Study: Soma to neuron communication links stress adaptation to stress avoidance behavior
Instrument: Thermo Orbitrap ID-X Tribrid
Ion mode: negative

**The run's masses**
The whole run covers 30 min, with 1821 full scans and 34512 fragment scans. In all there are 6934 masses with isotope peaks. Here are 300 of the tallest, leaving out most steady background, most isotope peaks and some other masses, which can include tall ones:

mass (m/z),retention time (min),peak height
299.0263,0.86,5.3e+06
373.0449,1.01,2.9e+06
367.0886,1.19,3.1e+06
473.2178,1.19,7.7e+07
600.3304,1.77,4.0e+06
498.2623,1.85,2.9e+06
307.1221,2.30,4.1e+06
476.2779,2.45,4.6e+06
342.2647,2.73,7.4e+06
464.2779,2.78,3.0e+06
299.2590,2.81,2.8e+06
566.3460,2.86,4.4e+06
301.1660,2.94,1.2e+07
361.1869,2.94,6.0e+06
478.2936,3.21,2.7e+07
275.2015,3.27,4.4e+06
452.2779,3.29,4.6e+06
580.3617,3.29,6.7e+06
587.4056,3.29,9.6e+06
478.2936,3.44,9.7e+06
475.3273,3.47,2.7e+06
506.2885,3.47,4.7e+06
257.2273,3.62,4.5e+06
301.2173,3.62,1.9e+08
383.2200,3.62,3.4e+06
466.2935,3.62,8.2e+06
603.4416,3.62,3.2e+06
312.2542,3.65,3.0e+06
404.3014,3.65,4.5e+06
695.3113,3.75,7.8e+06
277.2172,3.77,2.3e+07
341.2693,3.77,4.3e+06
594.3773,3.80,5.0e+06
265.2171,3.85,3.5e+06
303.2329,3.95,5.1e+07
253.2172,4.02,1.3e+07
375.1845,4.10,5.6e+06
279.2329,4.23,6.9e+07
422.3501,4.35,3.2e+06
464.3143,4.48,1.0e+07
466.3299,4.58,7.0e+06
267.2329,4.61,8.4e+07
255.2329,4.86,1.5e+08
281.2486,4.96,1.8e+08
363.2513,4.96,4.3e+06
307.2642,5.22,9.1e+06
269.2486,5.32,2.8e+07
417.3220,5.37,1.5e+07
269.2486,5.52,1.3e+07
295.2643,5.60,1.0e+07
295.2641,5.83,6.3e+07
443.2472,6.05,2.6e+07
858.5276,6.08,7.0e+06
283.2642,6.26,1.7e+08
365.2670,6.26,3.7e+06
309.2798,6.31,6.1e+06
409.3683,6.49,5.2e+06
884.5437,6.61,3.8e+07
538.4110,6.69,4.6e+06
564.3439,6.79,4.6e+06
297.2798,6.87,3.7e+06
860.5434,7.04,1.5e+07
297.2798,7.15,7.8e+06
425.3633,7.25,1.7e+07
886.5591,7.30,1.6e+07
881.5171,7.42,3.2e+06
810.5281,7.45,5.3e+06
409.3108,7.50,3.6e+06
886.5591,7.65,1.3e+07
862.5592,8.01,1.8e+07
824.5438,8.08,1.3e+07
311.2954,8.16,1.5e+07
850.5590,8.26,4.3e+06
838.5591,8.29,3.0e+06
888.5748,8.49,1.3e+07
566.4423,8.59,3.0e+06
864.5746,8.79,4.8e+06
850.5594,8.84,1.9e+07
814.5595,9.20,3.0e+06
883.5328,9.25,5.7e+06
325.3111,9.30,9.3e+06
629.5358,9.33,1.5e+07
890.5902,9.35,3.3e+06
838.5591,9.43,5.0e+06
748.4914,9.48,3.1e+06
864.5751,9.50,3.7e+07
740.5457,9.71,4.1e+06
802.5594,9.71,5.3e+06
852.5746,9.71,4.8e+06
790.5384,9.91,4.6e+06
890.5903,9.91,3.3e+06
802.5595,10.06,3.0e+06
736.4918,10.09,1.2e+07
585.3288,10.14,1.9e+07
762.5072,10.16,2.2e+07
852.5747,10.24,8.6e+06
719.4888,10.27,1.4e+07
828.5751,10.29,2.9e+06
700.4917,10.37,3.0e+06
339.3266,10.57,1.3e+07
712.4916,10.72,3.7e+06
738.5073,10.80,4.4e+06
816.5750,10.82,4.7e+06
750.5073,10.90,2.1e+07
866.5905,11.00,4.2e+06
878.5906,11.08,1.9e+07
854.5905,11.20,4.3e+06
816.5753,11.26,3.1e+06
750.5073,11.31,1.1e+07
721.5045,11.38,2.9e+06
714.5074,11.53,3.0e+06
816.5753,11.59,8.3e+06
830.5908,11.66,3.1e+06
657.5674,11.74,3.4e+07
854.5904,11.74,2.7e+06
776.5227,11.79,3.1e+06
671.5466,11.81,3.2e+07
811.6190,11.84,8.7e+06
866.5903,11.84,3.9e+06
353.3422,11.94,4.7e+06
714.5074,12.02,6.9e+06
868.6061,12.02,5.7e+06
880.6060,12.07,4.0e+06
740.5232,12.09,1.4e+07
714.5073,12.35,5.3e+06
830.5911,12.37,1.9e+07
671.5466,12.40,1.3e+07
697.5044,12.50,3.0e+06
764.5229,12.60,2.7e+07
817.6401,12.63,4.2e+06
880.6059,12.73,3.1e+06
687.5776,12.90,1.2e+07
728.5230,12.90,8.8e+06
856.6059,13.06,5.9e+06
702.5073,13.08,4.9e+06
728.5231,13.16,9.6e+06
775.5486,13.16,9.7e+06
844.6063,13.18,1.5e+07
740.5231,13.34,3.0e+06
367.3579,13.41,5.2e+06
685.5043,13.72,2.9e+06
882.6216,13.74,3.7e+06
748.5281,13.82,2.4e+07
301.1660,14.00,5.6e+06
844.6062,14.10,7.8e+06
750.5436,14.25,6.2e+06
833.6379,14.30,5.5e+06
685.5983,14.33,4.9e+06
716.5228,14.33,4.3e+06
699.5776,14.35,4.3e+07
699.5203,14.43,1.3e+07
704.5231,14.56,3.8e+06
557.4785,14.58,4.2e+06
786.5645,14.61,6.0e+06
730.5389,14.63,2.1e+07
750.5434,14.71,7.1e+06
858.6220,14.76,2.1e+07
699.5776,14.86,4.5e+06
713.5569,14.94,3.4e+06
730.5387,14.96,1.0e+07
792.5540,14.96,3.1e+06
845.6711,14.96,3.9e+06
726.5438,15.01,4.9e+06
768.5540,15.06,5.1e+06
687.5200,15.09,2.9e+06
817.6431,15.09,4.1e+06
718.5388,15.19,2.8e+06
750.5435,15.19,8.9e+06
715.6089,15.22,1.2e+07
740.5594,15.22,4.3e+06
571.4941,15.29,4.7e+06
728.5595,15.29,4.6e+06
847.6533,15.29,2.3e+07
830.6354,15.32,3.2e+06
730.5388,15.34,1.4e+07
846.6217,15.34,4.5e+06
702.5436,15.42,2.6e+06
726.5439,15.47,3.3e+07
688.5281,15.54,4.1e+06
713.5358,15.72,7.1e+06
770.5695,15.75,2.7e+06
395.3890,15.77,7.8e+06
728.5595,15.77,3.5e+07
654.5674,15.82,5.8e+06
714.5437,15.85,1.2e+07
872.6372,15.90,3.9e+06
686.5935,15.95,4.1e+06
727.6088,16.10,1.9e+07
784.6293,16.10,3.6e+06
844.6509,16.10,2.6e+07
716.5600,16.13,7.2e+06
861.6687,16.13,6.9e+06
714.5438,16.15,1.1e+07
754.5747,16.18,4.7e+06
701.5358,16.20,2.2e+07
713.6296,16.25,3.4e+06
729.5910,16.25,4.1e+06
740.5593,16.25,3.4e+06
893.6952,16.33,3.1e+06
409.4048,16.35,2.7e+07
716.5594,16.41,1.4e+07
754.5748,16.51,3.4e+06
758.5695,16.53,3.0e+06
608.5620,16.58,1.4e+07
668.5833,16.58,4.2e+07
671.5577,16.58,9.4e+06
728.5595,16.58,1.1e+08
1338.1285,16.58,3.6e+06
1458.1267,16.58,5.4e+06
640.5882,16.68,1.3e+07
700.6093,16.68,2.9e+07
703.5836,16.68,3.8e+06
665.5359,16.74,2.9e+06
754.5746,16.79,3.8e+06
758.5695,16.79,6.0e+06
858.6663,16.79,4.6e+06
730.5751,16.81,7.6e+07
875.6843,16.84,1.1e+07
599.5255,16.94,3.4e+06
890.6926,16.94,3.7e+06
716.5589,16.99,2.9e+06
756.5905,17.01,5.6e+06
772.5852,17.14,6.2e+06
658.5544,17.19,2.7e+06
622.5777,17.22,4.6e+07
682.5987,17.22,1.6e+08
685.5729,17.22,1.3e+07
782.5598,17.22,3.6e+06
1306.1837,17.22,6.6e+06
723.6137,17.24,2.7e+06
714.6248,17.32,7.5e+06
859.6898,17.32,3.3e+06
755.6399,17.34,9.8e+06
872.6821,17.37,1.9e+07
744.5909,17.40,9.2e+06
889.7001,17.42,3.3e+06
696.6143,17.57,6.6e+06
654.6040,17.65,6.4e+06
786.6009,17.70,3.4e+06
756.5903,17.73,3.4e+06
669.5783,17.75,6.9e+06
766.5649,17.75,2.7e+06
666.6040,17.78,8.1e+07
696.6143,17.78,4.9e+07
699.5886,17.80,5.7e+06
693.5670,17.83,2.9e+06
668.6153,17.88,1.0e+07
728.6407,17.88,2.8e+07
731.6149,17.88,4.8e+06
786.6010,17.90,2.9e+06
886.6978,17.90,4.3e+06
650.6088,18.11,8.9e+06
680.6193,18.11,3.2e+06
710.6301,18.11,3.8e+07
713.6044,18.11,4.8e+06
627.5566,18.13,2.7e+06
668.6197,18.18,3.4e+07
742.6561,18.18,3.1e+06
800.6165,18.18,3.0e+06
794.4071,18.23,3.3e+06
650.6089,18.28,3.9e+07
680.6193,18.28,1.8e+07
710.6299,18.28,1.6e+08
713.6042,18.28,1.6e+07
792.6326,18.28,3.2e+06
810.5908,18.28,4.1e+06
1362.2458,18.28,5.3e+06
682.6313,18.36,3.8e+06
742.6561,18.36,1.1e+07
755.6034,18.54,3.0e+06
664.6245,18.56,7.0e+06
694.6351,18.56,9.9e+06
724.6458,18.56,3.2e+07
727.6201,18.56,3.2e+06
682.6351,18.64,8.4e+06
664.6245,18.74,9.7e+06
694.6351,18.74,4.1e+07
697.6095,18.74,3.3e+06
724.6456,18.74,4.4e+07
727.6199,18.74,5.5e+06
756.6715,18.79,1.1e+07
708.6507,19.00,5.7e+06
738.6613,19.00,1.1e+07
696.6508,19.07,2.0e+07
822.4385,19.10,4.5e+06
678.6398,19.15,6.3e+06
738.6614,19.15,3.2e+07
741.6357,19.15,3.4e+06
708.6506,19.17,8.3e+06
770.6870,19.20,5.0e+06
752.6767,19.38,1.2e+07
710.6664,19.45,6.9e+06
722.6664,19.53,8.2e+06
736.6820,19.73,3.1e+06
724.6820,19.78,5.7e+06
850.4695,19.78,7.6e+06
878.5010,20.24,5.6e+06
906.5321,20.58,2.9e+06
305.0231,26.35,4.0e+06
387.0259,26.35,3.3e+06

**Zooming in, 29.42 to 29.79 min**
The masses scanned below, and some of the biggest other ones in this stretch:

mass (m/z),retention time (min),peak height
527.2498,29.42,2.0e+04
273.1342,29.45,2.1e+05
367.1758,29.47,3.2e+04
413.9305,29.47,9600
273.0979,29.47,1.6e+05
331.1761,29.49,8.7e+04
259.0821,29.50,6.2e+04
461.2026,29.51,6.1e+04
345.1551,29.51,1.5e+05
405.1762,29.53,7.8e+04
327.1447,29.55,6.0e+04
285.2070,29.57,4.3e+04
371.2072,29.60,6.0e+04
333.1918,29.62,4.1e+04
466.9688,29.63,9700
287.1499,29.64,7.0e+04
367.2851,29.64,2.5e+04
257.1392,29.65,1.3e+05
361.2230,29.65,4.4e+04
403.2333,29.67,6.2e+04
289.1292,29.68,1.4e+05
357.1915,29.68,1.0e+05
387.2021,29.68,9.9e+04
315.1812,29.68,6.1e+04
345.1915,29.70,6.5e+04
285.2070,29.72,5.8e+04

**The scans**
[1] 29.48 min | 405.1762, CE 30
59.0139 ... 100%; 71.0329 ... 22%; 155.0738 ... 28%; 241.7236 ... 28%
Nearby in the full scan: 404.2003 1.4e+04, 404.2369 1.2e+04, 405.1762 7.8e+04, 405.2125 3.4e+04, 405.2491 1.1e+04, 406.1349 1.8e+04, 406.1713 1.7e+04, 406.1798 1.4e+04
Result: Ion formula C18H29O10-; adduct and structure open. (p = 0.94).
Assigned peaks: 59.0139 C2H3O2-

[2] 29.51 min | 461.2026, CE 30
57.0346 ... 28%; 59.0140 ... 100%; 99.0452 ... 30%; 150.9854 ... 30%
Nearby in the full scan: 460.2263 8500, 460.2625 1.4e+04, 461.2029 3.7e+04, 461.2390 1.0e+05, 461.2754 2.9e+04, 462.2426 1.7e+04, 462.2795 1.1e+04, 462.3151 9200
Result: Ion formula C21H33O11-; adduct and structure open. (p = 0.91).
Assigned peaks: 99.0452 C5H7O2- | 59.0140 C2H3O2- | 57.0346 C3H5O-

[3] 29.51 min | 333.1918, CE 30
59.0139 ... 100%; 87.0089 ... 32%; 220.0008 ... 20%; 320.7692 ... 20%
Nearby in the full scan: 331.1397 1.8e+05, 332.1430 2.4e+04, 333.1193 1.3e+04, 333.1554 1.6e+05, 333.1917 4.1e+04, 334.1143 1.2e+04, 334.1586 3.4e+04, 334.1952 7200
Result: Ion formula C16H29O7-; adduct and structure open. (p = 0.91).
Assigned peaks: 87.0089 C3H3O3- | 59.0139 C2H3O2-

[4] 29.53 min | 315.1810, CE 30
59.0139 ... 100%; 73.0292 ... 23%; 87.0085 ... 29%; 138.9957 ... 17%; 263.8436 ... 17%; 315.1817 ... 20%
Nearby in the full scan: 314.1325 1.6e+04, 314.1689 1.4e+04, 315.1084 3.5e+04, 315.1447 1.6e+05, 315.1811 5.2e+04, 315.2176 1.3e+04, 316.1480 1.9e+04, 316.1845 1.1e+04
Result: Ion formula C16H27O6-; adduct and structure open. (p = 0.95).
Assigned peaks: 315.1817 precursor | 87.0085 C3H3O3- | 73.0292 C3H5O2- | 59.0139 C2H3O2-

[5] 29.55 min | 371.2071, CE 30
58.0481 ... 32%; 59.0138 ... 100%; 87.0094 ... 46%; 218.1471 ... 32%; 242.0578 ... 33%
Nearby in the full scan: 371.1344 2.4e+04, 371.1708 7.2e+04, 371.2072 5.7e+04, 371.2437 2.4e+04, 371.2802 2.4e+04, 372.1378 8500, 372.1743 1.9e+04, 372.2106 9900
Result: Ion formula C19H31O7-; adduct and structure open. (p = 0.94).
Assigned peaks: 87.0094 C3H3O3- | 59.0138 C2H3O2-

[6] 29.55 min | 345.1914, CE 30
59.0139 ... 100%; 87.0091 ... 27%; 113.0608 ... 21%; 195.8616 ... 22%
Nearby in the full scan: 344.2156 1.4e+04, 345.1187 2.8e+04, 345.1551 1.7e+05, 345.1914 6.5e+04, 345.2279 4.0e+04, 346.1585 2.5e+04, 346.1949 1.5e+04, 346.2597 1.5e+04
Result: Ion formula C17H29O7-; adduct and structure open. (p = 0.90).
Assigned peaks: 113.0608 C6H9O2- | 87.0091 C3H3O3- | 59.0139 C2H3O2-

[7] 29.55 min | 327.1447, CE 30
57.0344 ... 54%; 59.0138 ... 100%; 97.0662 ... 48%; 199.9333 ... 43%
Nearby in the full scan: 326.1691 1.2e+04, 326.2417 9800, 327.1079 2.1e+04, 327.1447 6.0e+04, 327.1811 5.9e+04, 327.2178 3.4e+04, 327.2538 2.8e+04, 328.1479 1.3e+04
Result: Ion formula C16H23O7-; adduct and structure open. (p = 0.93).
Assigned peaks: 97.0662 C6H9O- | 59.0138 C2H3O2- | 57.0344 C3H5O-

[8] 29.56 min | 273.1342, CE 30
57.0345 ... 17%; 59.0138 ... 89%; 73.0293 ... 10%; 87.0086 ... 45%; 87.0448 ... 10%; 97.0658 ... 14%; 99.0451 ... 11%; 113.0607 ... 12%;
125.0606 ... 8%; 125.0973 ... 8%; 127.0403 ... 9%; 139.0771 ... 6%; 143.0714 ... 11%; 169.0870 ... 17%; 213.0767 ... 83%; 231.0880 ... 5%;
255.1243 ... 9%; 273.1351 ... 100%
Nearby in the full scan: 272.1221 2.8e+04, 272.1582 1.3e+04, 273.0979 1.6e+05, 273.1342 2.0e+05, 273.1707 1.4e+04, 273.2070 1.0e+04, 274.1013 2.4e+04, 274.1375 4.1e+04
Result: Ion formula C13H21O6-; adduct and structure open. (p = 1.00).
Assigned peaks: 273.1351 precursor | 255.1243 C13H19O5- | 231.0880 C10H15O6- | 213.0767 C10H13O5- | 169.0870 C9H13O3- | 143.0714 C7H11O3- | 139.0771 C8H11O2- | 127.0403 C6H7O3- | 125.0973 C8H13O- | 125.0606 C7H9O2- | 113.0607 C6H9O2- | 99.0451 C5H7O2- | 97.0658 C6H9O- | 87.0448 C4H7O2- | 87.0086 C3H3O3- | 73.0293 C3H5O2- | 59.0138 C2H3O2- | 57.0345 C3H5O-

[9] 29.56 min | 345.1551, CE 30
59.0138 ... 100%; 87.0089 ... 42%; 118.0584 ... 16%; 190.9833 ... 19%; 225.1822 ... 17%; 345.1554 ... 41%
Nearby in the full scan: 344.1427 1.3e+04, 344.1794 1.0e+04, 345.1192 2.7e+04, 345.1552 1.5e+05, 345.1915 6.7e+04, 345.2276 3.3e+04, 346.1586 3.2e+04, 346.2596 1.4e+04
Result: Ion formula C16H25O8-; adduct and structure open. (p = 0.91).
Assigned peaks: 345.1554 precursor | 190.9833 C5H3O8- | 87.0089 C3H3O3- | 59.0138 C2H3O2-

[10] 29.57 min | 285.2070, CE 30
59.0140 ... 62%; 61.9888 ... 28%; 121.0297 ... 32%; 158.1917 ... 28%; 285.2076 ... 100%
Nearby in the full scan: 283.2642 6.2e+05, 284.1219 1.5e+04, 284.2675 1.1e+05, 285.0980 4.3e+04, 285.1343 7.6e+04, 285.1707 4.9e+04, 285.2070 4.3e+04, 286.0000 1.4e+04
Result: Ion formula C16H29O4-; adduct and structure open. (p = 0.97).
Assigned peaks: 285.2076 precursor | 121.0297 C7H5O2- | 59.0140 C2H3O2-

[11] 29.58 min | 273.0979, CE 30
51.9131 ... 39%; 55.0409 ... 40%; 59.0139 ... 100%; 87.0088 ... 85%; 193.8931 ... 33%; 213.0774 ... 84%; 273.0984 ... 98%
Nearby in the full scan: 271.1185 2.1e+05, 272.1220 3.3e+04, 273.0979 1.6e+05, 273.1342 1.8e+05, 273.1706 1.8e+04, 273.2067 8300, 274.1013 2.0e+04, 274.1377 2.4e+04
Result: Ion formula C12H17O7-; adduct and structure open. (p = 0.99).
Assigned peaks: 273.0984 precursor | 213.0774 C10H13O5- | 87.0088 C3H3O3- | 59.0139 C2H3O2-

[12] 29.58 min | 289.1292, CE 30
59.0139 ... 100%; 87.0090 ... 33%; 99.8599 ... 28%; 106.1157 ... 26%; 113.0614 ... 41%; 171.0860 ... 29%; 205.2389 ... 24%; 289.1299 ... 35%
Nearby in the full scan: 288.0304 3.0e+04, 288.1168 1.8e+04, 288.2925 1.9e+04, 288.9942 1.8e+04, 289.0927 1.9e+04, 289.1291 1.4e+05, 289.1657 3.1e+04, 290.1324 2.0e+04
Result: Ion formula C13H21O7-; adduct and structure open. (p = 0.98).
Assigned peaks: 289.1299 precursor | 113.0614 C6H9O2- | 87.0090 C3H3O3- | 59.0139 C2H3O2-

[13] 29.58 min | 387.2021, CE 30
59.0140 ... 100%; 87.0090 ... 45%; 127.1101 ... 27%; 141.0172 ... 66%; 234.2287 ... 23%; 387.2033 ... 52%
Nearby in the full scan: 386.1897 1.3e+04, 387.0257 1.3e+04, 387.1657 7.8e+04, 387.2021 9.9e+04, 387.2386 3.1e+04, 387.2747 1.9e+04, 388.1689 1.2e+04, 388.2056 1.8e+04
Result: Ion formula C19H31O8-; adduct and structure open. (p = 0.91).
Assigned peaks: 387.2033 precursor | 87.0090 C3H3O3- | 59.0140 C2H3O2-

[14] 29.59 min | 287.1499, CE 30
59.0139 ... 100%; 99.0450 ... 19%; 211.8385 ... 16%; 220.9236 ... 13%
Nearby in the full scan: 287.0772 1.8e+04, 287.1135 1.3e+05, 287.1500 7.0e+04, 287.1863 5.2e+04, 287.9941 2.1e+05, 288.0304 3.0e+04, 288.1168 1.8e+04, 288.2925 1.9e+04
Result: Ion formula C14H23O6-; adduct and structure open. (p = 0.98).
Assigned peaks: 99.0450 C5H7O2- | 59.0139 C2H3O2-

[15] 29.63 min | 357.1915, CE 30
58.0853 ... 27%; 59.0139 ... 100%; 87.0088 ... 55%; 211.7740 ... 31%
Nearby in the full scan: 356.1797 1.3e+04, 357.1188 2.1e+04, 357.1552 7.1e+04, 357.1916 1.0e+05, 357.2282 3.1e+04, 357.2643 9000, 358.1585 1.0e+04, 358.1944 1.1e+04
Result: Ion formula C18H29O7-; adduct and structure open. (p = 0.91).
Assigned peaks: 87.0088 C3H3O3- | 59.0139 C2H3O2-

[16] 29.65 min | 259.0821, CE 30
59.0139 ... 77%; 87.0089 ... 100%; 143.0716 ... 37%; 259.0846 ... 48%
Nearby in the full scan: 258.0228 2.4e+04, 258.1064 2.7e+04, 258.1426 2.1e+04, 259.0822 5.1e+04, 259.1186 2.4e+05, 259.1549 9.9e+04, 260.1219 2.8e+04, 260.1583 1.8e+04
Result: Ion formula C11H15O7-; adduct and structure open. (p = 0.99).
Assigned peaks: 259.0846 precursor | 143.0716 C7H11O3- | 87.0089 C3H3O3- | 59.0139 C2H3O2-

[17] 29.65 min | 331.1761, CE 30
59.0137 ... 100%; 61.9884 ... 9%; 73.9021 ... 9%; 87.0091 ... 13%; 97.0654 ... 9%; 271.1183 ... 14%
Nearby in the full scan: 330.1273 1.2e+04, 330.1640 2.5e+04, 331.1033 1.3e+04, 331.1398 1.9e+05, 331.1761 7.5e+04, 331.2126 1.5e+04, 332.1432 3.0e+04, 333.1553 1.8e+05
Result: Ion formula C16H27O7-; adduct and structure open. (p = 0.98).
Assigned peaks: 271.1183 C13H19O6- | 97.0654 C6H9O- | 87.0091 C3H3O3- | 59.0137 C2H3O2-

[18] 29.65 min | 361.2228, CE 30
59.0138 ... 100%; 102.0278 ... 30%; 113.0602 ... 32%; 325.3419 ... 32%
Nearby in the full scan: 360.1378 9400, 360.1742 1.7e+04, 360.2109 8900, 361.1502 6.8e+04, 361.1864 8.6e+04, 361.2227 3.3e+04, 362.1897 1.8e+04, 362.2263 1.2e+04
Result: Ion formula C18H33O7-; adduct and structure open. (p = 0.96).
Assigned peaks: 113.0602 C6H9O2- | 59.0138 C2H3O2-

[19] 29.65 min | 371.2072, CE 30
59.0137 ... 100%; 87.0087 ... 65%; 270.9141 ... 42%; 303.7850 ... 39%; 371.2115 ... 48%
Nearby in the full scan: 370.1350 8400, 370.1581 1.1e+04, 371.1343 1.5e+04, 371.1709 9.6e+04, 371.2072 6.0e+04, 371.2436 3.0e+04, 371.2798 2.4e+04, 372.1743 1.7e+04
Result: Ion formula C19H31O7-; adduct and structure open. (p = 0.93).
Assigned peaks: 371.2115 precursor | 87.0087 C3H3O3- | 59.0137 C2H3O2-

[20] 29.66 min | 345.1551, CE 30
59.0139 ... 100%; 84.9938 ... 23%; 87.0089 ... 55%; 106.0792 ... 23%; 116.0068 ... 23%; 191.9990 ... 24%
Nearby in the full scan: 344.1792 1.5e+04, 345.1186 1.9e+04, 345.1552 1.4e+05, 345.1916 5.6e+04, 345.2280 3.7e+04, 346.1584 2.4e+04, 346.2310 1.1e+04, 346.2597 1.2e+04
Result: Ion formula C16H25O8-; adduct and structure open. (p = 0.94).
Assigned peaks: 106.0792 C8H10-• | 87.0089 C3H3O3- | 84.9938 C3HO3- | 59.0139 C2H3O2-

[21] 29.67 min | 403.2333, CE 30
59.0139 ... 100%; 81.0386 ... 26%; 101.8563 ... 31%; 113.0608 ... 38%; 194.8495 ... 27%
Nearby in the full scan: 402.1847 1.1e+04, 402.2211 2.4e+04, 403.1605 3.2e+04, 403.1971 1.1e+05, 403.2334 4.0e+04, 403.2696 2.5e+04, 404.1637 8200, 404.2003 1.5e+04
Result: Ion formula C20H35O8-; adduct and structure open. (p = 0.92).
Assigned peaks: 113.0608 C6H9O2- | 59.0139 C2H3O2-

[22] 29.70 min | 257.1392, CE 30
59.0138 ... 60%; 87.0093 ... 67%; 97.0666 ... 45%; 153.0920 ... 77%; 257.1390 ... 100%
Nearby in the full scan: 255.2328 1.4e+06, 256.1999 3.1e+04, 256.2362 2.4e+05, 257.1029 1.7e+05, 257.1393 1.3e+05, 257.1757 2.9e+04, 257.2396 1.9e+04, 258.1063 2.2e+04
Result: Ion formula C13H21O5-; adduct and structure open. (p = 0.97).
Assigned peaks: 257.1390 precursor | 153.0920 C9H13O2- | 97.0666 C6H9O- | 87.0093 C3H3O3- | 59.0138 C2H3O2-

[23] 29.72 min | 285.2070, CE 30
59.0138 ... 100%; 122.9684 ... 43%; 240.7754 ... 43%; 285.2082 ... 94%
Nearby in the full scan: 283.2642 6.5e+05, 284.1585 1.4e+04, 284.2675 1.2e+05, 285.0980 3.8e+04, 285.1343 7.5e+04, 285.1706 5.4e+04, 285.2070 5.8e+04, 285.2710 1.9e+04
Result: Ion formula C16H29O4-; adduct and structure open. (p = 0.91).
Assigned peaks: 285.2082 precursor | 59.0138 C2H3O2-

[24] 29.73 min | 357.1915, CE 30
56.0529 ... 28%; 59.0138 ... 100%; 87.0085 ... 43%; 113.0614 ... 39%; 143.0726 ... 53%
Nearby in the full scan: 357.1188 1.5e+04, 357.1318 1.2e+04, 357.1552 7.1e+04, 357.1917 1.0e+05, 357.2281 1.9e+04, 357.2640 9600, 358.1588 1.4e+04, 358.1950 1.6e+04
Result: Ion formula C18H29O7-; adduct and structure open. (p = 0.98).
Assigned peaks: 113.0614 C6H9O2- | 87.0085 C3H3O3- | 59.0138 C2H3O2-

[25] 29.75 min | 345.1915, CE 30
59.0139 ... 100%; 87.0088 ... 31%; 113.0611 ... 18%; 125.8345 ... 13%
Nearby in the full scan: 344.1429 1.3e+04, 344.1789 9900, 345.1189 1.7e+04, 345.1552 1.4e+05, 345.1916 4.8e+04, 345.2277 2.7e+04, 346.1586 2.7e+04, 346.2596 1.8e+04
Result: Ion formula C17H29O7-; adduct and structure open. (p = 0.97).
Assigned peaks: 113.0611 C6H9O2- | 87.0088 C3H3O3- | 59.0139 C2H3O2-

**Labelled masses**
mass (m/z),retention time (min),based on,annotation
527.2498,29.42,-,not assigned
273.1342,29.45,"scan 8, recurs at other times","C13H21O6- (perhaps background, or a peak's tail)"
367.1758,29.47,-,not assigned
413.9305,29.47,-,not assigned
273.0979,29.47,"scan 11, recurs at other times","C12H17O7- (perhaps background, or a peak's tail)"
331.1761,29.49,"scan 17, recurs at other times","C16H27O7- (perhaps background, or a peak's tail)"
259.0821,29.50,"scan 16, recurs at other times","C11H15O7- (perhaps background, or a peak's tail)"
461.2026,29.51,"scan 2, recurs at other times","C21H33O11- (perhaps background, or a peak's tail)"
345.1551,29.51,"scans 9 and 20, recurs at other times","C16H25O8- (perhaps background, or a peak's tail)"
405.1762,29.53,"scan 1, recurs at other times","C18H29O10- (perhaps background, or a peak's tail)"
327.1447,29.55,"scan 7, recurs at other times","C16H23O7- (perhaps background, or a peak's tail)"
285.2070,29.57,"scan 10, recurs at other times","C16H29O4- (perhaps background, or a peak's tail)"
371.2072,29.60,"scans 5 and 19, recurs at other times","C19H31O7- (perhaps background, or a peak's tail)"
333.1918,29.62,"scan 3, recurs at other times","C16H29O7- (perhaps background, or a peak's tail)"
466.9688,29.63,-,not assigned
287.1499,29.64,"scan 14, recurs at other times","C14H23O6- (perhaps background, or a peak's tail)"
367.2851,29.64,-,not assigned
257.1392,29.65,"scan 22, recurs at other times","C13H21O5- (perhaps background, or a peak's tail)"
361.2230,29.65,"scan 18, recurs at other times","C18H33O7- (perhaps background, or a peak's tail)"
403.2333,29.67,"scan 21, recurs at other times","C20H35O8- (perhaps background, or a peak's tail)"
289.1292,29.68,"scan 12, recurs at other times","C13H21O7- (perhaps background, or a peak's tail)"
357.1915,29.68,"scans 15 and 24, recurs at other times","C18H29O7- (perhaps background, or a peak's tail)"
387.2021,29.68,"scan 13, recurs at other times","C19H31O8- (perhaps background, or a peak's tail)"
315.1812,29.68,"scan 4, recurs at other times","C16H27O6- (perhaps background, or a peak's tail)"
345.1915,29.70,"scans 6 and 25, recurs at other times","C17H29O7- (perhaps background, or a peak's tail)"
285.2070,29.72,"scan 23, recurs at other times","C16H29O4- (perhaps background, or a peak's tail)"